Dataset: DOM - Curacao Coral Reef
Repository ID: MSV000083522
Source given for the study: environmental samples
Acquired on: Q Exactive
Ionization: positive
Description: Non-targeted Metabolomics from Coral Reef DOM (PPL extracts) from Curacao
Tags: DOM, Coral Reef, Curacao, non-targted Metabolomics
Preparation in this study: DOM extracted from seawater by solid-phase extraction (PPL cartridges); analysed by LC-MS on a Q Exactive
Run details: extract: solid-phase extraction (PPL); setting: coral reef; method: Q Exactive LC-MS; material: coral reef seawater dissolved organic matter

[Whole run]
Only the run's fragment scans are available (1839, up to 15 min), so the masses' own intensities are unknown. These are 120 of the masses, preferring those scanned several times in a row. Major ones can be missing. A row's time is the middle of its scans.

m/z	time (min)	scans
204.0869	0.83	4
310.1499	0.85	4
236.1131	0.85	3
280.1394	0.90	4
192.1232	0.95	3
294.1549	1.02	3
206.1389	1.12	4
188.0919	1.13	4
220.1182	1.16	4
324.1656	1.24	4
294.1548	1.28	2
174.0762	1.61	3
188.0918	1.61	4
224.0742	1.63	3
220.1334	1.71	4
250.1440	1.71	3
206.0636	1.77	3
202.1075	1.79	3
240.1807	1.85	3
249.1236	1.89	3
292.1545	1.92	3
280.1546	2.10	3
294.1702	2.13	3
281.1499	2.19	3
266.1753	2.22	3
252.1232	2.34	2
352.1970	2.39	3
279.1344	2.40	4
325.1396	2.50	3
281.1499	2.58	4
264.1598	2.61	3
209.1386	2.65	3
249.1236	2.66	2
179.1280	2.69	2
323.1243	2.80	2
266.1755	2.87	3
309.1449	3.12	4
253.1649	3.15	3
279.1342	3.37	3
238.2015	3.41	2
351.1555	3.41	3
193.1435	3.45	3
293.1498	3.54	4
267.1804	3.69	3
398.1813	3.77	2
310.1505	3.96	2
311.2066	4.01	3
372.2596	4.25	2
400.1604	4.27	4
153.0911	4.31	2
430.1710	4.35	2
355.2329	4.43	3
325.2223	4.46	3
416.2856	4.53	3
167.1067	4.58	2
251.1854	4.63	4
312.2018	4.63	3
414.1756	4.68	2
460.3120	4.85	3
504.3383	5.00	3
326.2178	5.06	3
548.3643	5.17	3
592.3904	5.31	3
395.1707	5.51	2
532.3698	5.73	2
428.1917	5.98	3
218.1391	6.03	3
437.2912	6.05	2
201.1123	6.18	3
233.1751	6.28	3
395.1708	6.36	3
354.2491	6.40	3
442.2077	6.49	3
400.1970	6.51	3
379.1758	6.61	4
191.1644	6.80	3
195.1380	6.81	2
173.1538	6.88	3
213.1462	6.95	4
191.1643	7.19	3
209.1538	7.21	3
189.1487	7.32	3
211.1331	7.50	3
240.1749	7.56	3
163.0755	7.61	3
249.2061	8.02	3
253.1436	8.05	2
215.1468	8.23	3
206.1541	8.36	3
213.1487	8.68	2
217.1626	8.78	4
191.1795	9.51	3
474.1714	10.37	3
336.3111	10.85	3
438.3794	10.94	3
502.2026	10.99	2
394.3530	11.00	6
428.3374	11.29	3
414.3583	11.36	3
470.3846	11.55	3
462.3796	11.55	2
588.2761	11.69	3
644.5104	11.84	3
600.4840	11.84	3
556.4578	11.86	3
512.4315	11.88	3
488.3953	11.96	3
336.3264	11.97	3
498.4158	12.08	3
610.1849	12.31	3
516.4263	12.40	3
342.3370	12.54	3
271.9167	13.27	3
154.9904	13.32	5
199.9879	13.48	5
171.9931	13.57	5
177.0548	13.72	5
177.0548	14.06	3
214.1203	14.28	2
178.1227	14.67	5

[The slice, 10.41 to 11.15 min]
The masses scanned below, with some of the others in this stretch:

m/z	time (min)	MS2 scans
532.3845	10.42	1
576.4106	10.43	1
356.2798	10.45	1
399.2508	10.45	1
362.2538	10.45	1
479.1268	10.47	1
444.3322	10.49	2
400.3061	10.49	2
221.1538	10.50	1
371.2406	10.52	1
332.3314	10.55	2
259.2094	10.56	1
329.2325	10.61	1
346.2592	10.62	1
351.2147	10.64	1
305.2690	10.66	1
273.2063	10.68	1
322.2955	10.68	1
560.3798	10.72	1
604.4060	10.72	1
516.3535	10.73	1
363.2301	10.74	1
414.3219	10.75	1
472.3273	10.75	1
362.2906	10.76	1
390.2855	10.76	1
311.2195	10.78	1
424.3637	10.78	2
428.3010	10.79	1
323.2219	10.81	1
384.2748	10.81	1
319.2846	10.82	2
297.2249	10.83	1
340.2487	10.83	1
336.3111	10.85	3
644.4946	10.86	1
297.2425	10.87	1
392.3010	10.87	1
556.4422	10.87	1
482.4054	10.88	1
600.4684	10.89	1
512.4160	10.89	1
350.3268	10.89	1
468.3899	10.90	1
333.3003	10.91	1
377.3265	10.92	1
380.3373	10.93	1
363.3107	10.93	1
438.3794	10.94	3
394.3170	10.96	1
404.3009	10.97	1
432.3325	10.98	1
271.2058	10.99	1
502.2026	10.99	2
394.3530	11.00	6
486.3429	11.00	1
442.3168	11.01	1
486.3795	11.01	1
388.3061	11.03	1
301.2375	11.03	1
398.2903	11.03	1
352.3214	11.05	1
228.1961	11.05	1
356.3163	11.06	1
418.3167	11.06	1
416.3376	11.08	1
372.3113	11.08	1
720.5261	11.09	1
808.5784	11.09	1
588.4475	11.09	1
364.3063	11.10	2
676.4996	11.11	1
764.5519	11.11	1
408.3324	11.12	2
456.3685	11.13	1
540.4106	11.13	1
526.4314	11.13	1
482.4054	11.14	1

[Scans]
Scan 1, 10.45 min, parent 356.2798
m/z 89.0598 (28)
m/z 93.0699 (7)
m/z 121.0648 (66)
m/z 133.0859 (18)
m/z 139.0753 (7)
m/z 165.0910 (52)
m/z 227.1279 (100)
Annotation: Fragments: 227.1279 C12H19O4+, 165.0910 C10H13O2+, 121.0648 C8H9O+, 93.0699 C7H9+. Composition C20H38NO4+; not identified further. Estimated probability 1.00. Likely class: Benzene and substituted derivatives.

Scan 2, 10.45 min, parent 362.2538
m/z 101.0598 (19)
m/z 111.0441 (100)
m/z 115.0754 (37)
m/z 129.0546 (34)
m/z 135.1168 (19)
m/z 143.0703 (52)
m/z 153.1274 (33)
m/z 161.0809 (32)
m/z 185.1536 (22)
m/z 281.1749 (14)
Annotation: Fragment formulas: 143.0703 C7H11O3+, 111.0441 C6H7O2+. Composition C18H36NO6+; not identified further. Estimated probability 1.00. Likely class: Fatty Acyls.

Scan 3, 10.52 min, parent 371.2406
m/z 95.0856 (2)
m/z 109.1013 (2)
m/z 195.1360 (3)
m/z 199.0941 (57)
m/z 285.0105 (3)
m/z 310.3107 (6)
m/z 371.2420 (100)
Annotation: Fragment formulas: 199.0941 C8H16NaO4+, 195.1360 C10H20NaO2+, 109.1013 C8H13+. Composition C18H36NaO6+; not identified further. Estimated probability 0.93.

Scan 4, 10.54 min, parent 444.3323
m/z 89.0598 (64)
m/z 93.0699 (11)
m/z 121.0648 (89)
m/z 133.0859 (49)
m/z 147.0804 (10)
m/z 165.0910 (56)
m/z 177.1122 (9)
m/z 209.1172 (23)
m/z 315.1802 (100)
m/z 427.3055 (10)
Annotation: Fragment formulas: 315.1802 C16H27O6+, 121.0648 C8H9O+. Likely CC(C)(C)CC(C)(C)c1ccc(OCCOCCOCCOCCOCCO)cc1 (C24H42O6, [M+NH4]+). Estimated probability 0.76. Likely class: Benzene and substituted derivatives.
Structure candidates for C24H42O6 [M+NH4]+, most likely first: 76% CC(C)(C)CC(C)(C)c1ccc(OCCOCCOCCOCCOCCO)cc1; 24% other

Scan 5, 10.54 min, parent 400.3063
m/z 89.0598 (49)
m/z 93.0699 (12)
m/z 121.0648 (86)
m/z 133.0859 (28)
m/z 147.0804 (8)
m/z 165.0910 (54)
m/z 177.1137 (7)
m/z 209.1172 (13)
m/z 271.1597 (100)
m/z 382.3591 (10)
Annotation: Peaks explained: 209.1172 C12H17O3+, 165.0910 C10H13O2+, 147.0804 C10H11O+, 121.0648 C8H9O+, 93.0699 C7H9+. Composition C22H42NO5+; not identified further. Estimated probability 1.00. Likely class: Benzene and substituted derivatives.

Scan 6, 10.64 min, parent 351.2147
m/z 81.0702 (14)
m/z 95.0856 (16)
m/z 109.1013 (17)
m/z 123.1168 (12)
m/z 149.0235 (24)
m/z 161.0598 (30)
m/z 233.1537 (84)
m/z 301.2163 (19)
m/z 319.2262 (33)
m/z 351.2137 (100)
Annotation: Tentative composition C18H32NaO5+. Another ion of the same compound would help confirm this. Estimated probability 0.80.

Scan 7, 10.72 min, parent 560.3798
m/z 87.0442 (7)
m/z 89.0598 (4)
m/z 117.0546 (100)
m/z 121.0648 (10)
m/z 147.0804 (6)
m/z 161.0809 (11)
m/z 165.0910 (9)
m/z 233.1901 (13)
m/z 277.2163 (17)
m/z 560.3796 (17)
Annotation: Peaks explained: 277.2163 C18H29O2+, 233.1901 C16H25O+, 161.0809 C7H13O4+, 117.0546 C5H9O3+. C29H54NO9+; most likely C29H50O9 as [M+NH4]+. No structure assigned. Estimated probability 0.99. Likely class: Benzene and substituted derivatives.
Structure candidates for C29H50O9 [M+NH4]+, most likely first: 22% COC(=O)COCCOCCOCCOCCOCCOCCOc1ccc(C(C)(C)CC(C)(C)C)cc1 (in silico); 4% CCCCCCCCc1ccc(OCCOCCOCCOCCOCCOCCOCC(=O)OC)cc1; 74% other

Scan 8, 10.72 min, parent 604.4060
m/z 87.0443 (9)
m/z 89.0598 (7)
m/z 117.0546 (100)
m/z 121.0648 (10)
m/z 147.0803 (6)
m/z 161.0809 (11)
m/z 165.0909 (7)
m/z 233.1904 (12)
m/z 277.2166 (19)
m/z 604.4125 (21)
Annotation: Assigned ions: 277.2166 C18H29O2+, 117.0546 C5H9O3+. C31H58NO10+; most likely C31H54O10 as [M+NH4]+. No structure assigned. Estimated probability 0.96.
Structure candidates for C31H54O10 [M+NH4]+, most likely first: 17% COC(=O)COCCOCCOCCOCCOCCOCCOCCOc1ccc(C(C)(C)CC(C)(C)C)cc1 (in silico); 10% CCCCCCCCc1ccc(OCCOCCOCCOCCOCCOCCOCCOCC(=O)OC)cc1; 73% other

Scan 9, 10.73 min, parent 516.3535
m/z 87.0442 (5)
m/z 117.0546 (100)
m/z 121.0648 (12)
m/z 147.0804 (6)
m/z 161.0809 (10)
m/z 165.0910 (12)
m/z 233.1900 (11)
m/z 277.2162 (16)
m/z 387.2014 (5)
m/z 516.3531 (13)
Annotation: Assigned ions: 277.2162 C18H29O2+, 117.0546 C5H9O3+. C27H50NO8+; most likely C27H46O8 as [M+NH4]+. No structure assigned. Estimated probability 1.00. Likely class: Benzene and substituted derivatives.
Structure candidates for C27H46O8 [M+NH4]+, most likely first: 23% COC(=O)COCCOCCOCCOCCOCCOc1ccc(C(C)(C)CC(C)(C)C)cc1 (in silico); 77% other

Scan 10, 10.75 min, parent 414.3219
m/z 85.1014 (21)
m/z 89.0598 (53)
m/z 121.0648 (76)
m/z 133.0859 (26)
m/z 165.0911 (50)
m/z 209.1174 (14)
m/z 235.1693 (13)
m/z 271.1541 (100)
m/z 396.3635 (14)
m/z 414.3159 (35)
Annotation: Fragments: 271.1541 C14H23O5+, 165.0911 C10H13O2+, 121.0648 C8H9O+, 85.1014 C6H13+. Composition C23H44NO5+; not identified further. Estimated probability 1.00.

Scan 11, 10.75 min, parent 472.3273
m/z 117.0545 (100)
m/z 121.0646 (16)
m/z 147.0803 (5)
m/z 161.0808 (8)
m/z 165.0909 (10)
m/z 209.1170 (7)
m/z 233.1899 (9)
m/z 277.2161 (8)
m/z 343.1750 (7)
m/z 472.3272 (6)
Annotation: Assigned product ions: 277.2161 C18H29O2+, 233.1899 C16H25O+, 165.0909 C10H13O2+, 161.0808 C7H13O4+, 121.0646 C8H9O+, 117.0545 C5H9O3+. C25H46NO7+; most likely C25H42O7 as [M+NH4]+. No structure assigned. Estimated probability 0.99. Likely class: Benzene and substituted derivatives.
Structure candidates for C25H42O7 [M+NH4]+, most likely first: 21% COC(=O)COCCOCCOCCOCCOc1ccc(C(C)(C)CC(C)(C)C)cc1 (in silico); 4% CCCCCCCCc1ccc(OCCOCCOCCOCCOCC(=O)OC)cc1; 75% other

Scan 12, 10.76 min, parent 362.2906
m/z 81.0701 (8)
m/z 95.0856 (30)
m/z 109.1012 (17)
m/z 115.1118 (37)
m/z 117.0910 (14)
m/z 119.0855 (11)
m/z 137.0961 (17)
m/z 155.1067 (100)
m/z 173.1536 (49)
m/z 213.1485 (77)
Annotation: Assigned product ions: 173.1536 C10H21O2+, 155.1067 C9H15O2+, 115.1118 C7H15O+. C19H40NO5+; most likely C19H36O5 as [M+NH4]+. No structure assigned. Estimated probability 0.97.

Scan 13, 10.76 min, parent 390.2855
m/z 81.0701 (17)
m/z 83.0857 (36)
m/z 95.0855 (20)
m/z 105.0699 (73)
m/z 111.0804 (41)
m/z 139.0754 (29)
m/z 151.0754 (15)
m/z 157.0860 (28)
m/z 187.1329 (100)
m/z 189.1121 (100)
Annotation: Assigned product ions: 189.1121 C9H17O4+, 187.1329 C10H19O3+, 111.0804 C7H11O+, 105.0699 C8H9+. Composition C20H40NO6+; not identified further. Estimated probability 0.98.

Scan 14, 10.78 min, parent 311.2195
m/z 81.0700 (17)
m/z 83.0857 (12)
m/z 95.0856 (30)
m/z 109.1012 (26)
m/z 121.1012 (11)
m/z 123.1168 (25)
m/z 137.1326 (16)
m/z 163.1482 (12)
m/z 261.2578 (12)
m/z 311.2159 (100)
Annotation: C16H32NaO4+; most likely C16H32O4 as [M+Na]+. No structure assigned. Another ion of the same compound would help confirm this. Estimated probability 0.77.

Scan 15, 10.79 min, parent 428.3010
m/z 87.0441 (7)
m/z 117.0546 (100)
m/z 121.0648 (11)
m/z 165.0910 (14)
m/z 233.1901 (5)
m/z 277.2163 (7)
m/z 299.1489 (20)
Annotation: Assigned product ions: 299.1489 C15H23O6+, 165.0910 C10H13O2+, 117.0546 C5H9O3+. Composition C23H42NO6+; not identified further. Estimated probability 1.00. Likely class: Benzene and substituted derivatives.

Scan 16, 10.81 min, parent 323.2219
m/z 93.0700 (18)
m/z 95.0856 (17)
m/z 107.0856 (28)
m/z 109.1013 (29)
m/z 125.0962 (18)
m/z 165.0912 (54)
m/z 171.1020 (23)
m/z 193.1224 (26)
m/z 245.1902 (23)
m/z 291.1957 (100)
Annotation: Assigned ions: 291.1957 C18H27O3+, 165.0912 C10H13O2+. Composition C19H31O4+; not identified further. Estimated probability 1.00.

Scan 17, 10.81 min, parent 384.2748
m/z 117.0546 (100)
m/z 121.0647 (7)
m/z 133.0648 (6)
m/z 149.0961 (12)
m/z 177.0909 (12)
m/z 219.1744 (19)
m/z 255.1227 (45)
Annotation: Peaks explained: 255.1227 C13H19O5+, 117.0546 C5H9O3+. Composition C21H38NO5+; not identified further. Estimated probability 1.00. Likely class: Benzene and substituted derivatives.

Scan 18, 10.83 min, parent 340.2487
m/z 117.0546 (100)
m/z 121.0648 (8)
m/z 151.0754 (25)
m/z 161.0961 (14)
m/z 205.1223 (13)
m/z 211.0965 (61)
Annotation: Fragment formulas: 211.0965 C11H15O4+, 161.0961 C11H13O+, 151.0754 C9H11O2+, 117.0546 C5H9O3+. Composition C19H34NO4+; not identified further. Estimated probability 1.00. Likely class: Benzene and substituted derivatives.

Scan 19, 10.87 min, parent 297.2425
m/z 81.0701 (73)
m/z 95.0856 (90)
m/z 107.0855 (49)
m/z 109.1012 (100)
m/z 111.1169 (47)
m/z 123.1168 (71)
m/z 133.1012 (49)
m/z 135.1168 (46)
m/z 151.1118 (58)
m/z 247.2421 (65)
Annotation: Composition C18H33O3+; not identified further. This scan alone may not settle the call. Estimated probability 0.95.

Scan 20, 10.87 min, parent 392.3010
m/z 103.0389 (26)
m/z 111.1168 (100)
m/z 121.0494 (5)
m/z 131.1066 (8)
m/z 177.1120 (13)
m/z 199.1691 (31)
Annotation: Fragment formulas: 199.1691 C12H23O2+, 111.1168 C8H15+, 103.0389 C4H7O3+. C20H42NO6+; most likely C20H38O6 as [M+NH4]+. No structure assigned. Estimated probability 0.86.

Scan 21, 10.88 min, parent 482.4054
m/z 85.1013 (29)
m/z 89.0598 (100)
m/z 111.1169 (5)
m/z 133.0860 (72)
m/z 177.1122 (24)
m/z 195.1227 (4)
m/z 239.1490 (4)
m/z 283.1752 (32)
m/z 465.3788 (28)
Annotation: Fragment formulas: 283.1752 C12H27O7+, 85.1013 C6H13+. C25H56NO7+; most likely C25H52O7 as [M+NH4]+. No structure assigned. Estimated probability 0.99. Likely class: Organooxygen compounds.

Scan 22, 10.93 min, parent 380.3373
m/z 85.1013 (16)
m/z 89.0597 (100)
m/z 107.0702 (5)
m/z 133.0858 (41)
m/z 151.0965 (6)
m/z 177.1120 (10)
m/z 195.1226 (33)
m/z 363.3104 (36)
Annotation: Neutral losses: NH3 to 363.3104. Assigned ions: 363.3104 C20H43O5+, 195.1226 C8H19O5+, 151.0965 C6H15O4+, 85.1013 C6H13+. [M+NH4]+ of C20H42O5; probably 3,6,9,12-Tetraoxatetracosan-1-ol, CCCCCCCCCCCCOCCOCCOCCOCCO or a near isomer. Estimated probability 0.83. Likely class: Organooxygen compounds.

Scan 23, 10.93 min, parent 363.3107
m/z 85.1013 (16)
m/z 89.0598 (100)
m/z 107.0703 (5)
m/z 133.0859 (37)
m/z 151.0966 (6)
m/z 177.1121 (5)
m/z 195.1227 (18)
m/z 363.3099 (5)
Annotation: Comes out with scan 22, and together they fit one molecule, C20H42O5, as [M+NH4]+ there and [M+H]+ here. The ion is then C20H43O5+.

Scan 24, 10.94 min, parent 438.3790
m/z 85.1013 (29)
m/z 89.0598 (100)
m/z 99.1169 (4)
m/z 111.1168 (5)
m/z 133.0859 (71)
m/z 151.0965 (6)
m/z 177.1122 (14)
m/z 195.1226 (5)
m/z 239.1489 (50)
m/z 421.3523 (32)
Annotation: Fragments: 421.3523 C23H49O6+, 239.1489 C10H23O6+, 151.0965 C6H15O4+, 85.1013 C6H13+. C23H52NO6+; most likely C23H48O6 as [M+NH4]+. No structure assigned. Estimated probability 0.99. Likely class: Organooxygen compounds.

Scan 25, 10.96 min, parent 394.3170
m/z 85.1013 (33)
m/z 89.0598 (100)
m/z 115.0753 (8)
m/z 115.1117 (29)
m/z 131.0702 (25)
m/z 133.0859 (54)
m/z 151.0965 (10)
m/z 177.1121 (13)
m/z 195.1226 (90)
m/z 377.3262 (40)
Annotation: Fragment formulas: 195.1226 C8H19O5+, 133.0859 C6H13O3+, 131.0702 C6H11O3+, 115.1117 C7H15O+, 89.0598 C4H9O2+, 85.1013 C6H13+. C20H44NO6+; most likely C20H40O6 as [M+NH4]+. No structure assigned. Estimated probability 0.89. Likely class: Carboxylic acids and derivatives.
Structure candidates for C20H40O6 [M+NH4]+, most likely first: 11% CCCCCCCCCCCOCCOCCOCCOCCOC=O (in silico); 3% CCCCCCCCC=COCCOCCOCCOCCOCCO (in silico); 86% other

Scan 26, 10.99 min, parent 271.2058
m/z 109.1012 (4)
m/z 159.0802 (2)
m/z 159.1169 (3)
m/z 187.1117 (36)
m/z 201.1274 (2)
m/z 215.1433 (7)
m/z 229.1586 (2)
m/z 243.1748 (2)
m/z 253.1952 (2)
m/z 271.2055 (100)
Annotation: Assigned ions: 215.1433 C15H19O+, 187.1117 C13H15O+, 109.1012 C8H13+. Composition C19H27O+; not identified further. Estimated probability 1.00.

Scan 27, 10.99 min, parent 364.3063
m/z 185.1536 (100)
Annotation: C19H42NO5+; most likely C19H38O5 as [M+NH4]+. No structure assigned. Estimated probability 0.94. Likely class: Fatty Acyls.
Structure candidates for C19H38O5 [M+NH4]+, most likely first: 39% 2-[2-(2-butoxyethoxy)ethoxy]ethyl nonanoate, CCCCCCCCC(=O)OCCOCCOCCOCCCC; 61% other

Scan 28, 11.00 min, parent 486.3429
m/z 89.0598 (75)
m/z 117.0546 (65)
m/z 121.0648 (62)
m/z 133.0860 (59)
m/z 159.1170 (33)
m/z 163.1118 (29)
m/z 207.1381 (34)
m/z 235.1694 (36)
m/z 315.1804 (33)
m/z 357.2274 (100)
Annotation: Fragment formulas: 357.2274 C19H33O6+, 117.0546 C5H9O3+. Tentative composition C26H48NO7+. Estimated probability 0.84.

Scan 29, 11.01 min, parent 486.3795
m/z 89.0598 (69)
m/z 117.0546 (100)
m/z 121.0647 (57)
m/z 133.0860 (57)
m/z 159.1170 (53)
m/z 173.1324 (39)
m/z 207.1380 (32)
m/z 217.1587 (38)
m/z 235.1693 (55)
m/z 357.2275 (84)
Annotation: Fragments: 357.2275 C19H33O6+, 121.0647 C8H9O+, 117.0546 C5H9O3+. Tentative composition C27H52NO6+. Estimated probability 0.68.

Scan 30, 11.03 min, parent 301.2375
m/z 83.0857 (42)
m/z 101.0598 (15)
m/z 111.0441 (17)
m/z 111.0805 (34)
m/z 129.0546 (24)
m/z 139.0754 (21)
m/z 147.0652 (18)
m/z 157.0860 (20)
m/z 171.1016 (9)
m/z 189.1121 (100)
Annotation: C17H33O4+; most likely C17H32O4 as [M+H]+. No structure assigned. Estimated probability 0.95. Likely class: Fatty Acyls.

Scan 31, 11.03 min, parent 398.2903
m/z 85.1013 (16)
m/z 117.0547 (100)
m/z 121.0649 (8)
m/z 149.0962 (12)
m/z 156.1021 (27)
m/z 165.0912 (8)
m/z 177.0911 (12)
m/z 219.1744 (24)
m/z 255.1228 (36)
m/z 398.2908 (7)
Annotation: Peaks explained: 255.1228 C13H19O5+, 117.0547 C5H9O3+. Composition C22H40NO5+; not identified further. Estimated probability 1.00.

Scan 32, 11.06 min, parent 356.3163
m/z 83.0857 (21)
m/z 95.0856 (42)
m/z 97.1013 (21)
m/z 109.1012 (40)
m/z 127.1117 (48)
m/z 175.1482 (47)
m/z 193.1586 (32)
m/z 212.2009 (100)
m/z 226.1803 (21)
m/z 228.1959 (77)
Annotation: Fragments: 228.1959 C13H26NO2+, 212.2009 C13H26NO+, 127.1117 C8H15O+. Composition C21H42NO3+; not identified further. Estimated probability 0.94.

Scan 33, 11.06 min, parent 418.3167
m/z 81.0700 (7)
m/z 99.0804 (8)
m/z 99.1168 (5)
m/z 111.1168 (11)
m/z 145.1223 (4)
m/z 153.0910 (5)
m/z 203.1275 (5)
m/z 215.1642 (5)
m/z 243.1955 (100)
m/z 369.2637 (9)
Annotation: Peaks explained: 369.2637 C21H37O5+, 243.1955 C14H27O3+, 111.1168 C8H15+, 99.0804 C6H11O+. Composition C22H44NO6+; not identified further. Estimated probability 0.97.

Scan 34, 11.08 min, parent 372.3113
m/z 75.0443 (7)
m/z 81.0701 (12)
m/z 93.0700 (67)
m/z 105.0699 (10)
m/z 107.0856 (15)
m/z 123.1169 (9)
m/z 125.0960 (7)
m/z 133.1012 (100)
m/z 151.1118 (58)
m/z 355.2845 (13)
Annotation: Fragments: 133.1012 C10H13+, 93.0700 C7H9+. Composition C21H42NO4+; not identified further. Estimated probability 1.00.

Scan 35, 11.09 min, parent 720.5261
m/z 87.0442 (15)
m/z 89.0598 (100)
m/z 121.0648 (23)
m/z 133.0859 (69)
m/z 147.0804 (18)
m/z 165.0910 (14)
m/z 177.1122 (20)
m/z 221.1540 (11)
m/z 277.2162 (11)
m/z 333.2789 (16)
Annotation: Assigned ions: 333.2789 C22H37O2+, 277.2162 C18H29O2+, 165.0910 C10H13O2+, 147.0804 C10H11O+, 121.0648 C8H9O+, 87.0442 C4H7O2+. C38H74NO11+; most likely C38H70O11 as [M+NH4]+. No structure assigned. Estimated probability 0.90. Likely class: Benzene and substituted derivatives.

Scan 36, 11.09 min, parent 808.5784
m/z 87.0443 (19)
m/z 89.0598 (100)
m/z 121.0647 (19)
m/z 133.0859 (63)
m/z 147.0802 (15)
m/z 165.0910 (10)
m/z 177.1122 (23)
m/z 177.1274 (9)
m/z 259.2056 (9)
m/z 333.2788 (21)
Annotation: Fragment formulas: 177.1122 C8H17O4+, 133.0859 C6H13O3+, 89.0598 C4H9O2+. C42H82NO13+; most likely C42H78O13 as [M+NH4]+. No structure assigned. Estimated probability 0.82.

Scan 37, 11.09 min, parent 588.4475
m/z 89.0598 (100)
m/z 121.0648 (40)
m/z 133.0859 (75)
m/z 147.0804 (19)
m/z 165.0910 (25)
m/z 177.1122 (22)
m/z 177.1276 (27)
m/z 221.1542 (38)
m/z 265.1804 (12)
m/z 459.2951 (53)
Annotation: Peaks explained: 459.2951 C24H43O8+, 221.1542 C14H21O2+, 121.0648 C8H9O+. C32H62NO8+; most likely C32H58O8 as [M+NH4]+. No structure assigned. Estimated probability 0.99. Likely class: Benzene and substituted derivatives.

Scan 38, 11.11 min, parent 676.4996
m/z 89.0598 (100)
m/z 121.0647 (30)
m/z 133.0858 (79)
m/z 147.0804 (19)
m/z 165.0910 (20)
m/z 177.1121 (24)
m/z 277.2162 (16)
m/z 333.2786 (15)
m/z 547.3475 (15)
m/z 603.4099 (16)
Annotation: Assigned ions: 165.0910 C10H13O2+, 147.0804 C10H11O+, 121.0647 C8H9O+. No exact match. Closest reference: Nonoxynol-9, CCCCCCCCCc1ccc(OCCOCCOCCOCCOCCOCCOCCOCCOCCO)cc1 ([M+NH4]+ 634.4525), shifted by +42.0470 (+C3H6). Likely C36H66O10, observed as [M+NH4]+. The scaffold is a hypothesis.

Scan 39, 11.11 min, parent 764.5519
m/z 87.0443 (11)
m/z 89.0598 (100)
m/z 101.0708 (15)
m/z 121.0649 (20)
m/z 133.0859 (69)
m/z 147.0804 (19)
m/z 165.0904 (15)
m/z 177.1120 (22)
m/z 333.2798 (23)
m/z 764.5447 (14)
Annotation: Peaks explained: 333.2798 C22H37O2+, 133.0859 C6H13O3+, 89.0598 C4H9O2+. C40H78NO12+; most likely C40H74O12 as [M+NH4]+. No structure assigned. Estimated probability 0.79. Likely class: Benzene and substituted derivatives.

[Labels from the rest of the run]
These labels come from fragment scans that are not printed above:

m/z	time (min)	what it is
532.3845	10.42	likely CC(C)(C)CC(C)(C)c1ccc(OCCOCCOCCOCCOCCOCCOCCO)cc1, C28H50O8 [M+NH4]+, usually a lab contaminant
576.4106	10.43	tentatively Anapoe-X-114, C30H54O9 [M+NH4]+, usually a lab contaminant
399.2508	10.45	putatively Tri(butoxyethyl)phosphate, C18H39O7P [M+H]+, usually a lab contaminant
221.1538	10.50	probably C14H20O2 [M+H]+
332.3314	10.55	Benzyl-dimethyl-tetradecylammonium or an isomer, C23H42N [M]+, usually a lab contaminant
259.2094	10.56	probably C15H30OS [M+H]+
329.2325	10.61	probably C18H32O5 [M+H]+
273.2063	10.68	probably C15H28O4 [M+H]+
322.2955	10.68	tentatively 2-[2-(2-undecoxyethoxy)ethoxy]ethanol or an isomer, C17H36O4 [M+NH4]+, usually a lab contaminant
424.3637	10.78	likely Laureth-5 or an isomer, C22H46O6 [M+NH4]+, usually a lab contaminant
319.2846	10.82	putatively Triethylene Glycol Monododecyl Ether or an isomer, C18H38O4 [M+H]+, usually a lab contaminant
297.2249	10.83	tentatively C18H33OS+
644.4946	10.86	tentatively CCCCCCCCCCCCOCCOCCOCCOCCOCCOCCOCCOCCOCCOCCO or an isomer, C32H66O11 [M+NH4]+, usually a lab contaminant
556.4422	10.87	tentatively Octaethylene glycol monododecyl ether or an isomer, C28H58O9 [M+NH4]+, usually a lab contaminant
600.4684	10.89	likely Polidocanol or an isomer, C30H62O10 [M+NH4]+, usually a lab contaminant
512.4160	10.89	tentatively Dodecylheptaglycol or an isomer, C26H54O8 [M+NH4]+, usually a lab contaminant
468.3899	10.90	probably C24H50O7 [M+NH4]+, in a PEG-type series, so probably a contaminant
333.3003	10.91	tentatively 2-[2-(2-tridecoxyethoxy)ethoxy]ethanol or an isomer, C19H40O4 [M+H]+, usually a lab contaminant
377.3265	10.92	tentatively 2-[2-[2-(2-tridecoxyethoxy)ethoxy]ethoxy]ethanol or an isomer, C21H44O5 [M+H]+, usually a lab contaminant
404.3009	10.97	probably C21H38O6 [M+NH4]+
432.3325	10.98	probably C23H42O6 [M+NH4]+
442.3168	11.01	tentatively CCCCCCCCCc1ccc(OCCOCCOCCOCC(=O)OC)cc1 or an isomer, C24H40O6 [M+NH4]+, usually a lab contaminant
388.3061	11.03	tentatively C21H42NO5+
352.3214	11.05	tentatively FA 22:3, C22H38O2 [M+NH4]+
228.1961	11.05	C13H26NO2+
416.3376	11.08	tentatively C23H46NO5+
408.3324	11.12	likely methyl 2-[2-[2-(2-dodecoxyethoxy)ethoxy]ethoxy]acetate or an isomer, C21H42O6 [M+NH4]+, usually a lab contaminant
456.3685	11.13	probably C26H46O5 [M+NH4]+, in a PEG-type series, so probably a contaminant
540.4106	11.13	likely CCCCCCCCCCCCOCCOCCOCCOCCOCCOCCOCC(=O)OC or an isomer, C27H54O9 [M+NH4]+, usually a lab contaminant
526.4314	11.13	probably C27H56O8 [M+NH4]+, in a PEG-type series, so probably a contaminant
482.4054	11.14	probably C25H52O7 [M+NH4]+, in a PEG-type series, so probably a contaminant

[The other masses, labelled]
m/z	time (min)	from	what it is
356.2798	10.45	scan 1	C20H38NO4+, in a PEG-type series, so probably a contaminant
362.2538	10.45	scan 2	C18H36NO6+
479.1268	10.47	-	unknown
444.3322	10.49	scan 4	likely CC(C)(C)CC(C)(C)c1ccc(OCCOCCOCCOCCOCCO)cc1, C24H42O6 [M+NH4]+, usually a lab contaminant
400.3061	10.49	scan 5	C22H42NO5+, in a PEG-type series, so probably a contaminant
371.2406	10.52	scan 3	C18H36NaO6+
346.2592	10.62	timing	probably [M+NH4]+ of the molecule that gives 329.2325 (C18H32O5)
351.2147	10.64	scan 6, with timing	probably [M+Na]+ of the molecule that gives 329.2325 (C18H32O5)
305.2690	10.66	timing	probably [M+H]+ of the molecule that gives 322.2955 (tentatively 2-[2-(2-undecoxyethoxy)ethoxy]ethanol or an isomer), usually a lab contaminant
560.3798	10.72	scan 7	probably C29H50O9 [M+NH4]+, in a PEG-type series, so probably a contaminant
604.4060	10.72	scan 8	probably C31H54O10 [M+NH4]+, in a PEG-type series, so probably a contaminant
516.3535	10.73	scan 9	probably C27H46O8 [M+NH4]+, in a PEG-type series, so probably a contaminant
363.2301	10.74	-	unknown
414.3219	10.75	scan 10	C23H44NO5+
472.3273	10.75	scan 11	probably C25H42O7 [M+NH4]+, in a PEG-type series, so probably a contaminant
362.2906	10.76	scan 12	probably C19H36O5 [M+NH4]+
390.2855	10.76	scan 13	C20H40NO6+
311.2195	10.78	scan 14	probably C16H32O4 [M+Na]+
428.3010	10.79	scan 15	C23H42NO6+, in a PEG-type series, so probably a contaminant
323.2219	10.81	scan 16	C19H31O4+
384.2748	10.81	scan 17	C21H38NO5+, in a PEG-type series, so probably a contaminant
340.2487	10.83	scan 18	C19H34NO4+, in a PEG-type series, so probably a contaminant
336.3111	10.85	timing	probably [M+NH4]+ of the molecule that gives 319.2846 (putatively Triethylene Glycol Monododecyl Ether or an isomer), usually a lab contaminant
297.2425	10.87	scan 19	probably C18H33O3+
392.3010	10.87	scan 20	probably C20H38O6 [M+NH4]+
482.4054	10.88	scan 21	probably C25H52O7 [M+NH4]+, in a PEG-type series, so probably a contaminant
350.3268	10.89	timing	probably [M+NH4]+ of the molecule that gives 333.3003 (tentatively 2-[2-(2-tridecoxyethoxy)ethoxy]ethanol or an isomer), usually a lab contaminant
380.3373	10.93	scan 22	likely 3,6,9,12-Tetraoxatetracosan-1-ol or an isomer, C20H42O5 [M+NH4]+, usually a lab contaminant
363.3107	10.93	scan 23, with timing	probably [M+H]+ of the molecule that gives 380.3373 (likely 3,6,9,12-Tetraoxatetracosan-1-ol or an isomer), usually a lab contaminant
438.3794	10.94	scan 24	probably C23H48O6 [M+NH4]+, in a PEG-type series, so probably a contaminant
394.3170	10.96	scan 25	probably C20H40O6 [M+NH4]+
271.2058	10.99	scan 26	C19H27O+
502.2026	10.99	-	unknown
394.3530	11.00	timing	probably [M+NH4]+ of the molecule that gives 377.3265 (C21H44O5), usually a lab contaminant
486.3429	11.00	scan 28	tentatively C26H48NO7+
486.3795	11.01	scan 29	tentatively C27H52NO6+
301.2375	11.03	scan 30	probably C17H32O4 [M+H]+
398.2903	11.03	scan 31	C22H40NO5+
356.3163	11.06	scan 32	C21H42NO3+
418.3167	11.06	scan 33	C22H44NO6+
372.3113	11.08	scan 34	C21H42NO4+
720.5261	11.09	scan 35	probably C38H70O11 [M+NH4]+, in a PEG-type series, so probably a contaminant
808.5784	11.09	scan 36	probably C42H78O13 [M+NH4]+, in a PEG-type series, so probably a contaminant
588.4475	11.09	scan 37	probably C32H58O8 [M+NH4]+, in a PEG-type series, so probably a contaminant
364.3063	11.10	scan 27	probably C19H38O5 [M+NH4]+
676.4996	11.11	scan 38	probably C36H66O10 [M+NH4]+, in a PEG-type series, so probably a contaminant
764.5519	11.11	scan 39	probably C40H74O12 [M+NH4]+, in a PEG-type series, so probably a contaminant

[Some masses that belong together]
- At 10.61 min, 3 masses probably come from one molecule, C18H32O5: 329.2325 [M+H]+, 351.2147 [M+Na]+ and 346.2592 [M+NH4]+.
- At 10.68 min, 2 masses probably come from one molecule, tentatively 2-[2-(2-undecoxyethoxy)ethoxy]ethanol or an isomer (C17H36O4), usually a lab contaminant: 322.2955 [M+NH4]+ and 305.2690 [M+H]+.
- At 10.82 min, 2 masses probably come from one molecule, putatively Triethylene Glycol Monododecyl Ether or an isomer (C18H38O4), usually a lab contaminant: 319.2846 [M+H]+ and 336.3111 [M+NH4]+.
- At 10.91 min, 2 masses probably come from one molecule, tentatively 2-[2-(2-tridecoxyethoxy)ethoxy]ethanol or an isomer (C19H40O4), usually a lab contaminant: 333.3003 [M+H]+ and 350.3268 [M+NH4]+.
- At 10.92 min, 2 masses probably come from one molecule, tentatively 2-[2-[2-(2-tridecoxyethoxy)ethoxy]ethoxy]ethanol or an isomer (C21H44O5), usually a lab contaminant: 377.3265 [M+H]+ and 394.3530 [M+NH4]+.
- At 10.93 min, 2 masses probably come from one molecule, likely 3,6,9,12-Tetraoxatetracosan-1-ol or an isomer (C20H42O5), usually a lab contaminant: 380.3373 [M+NH4]+ and 363.3107 [M+H]+.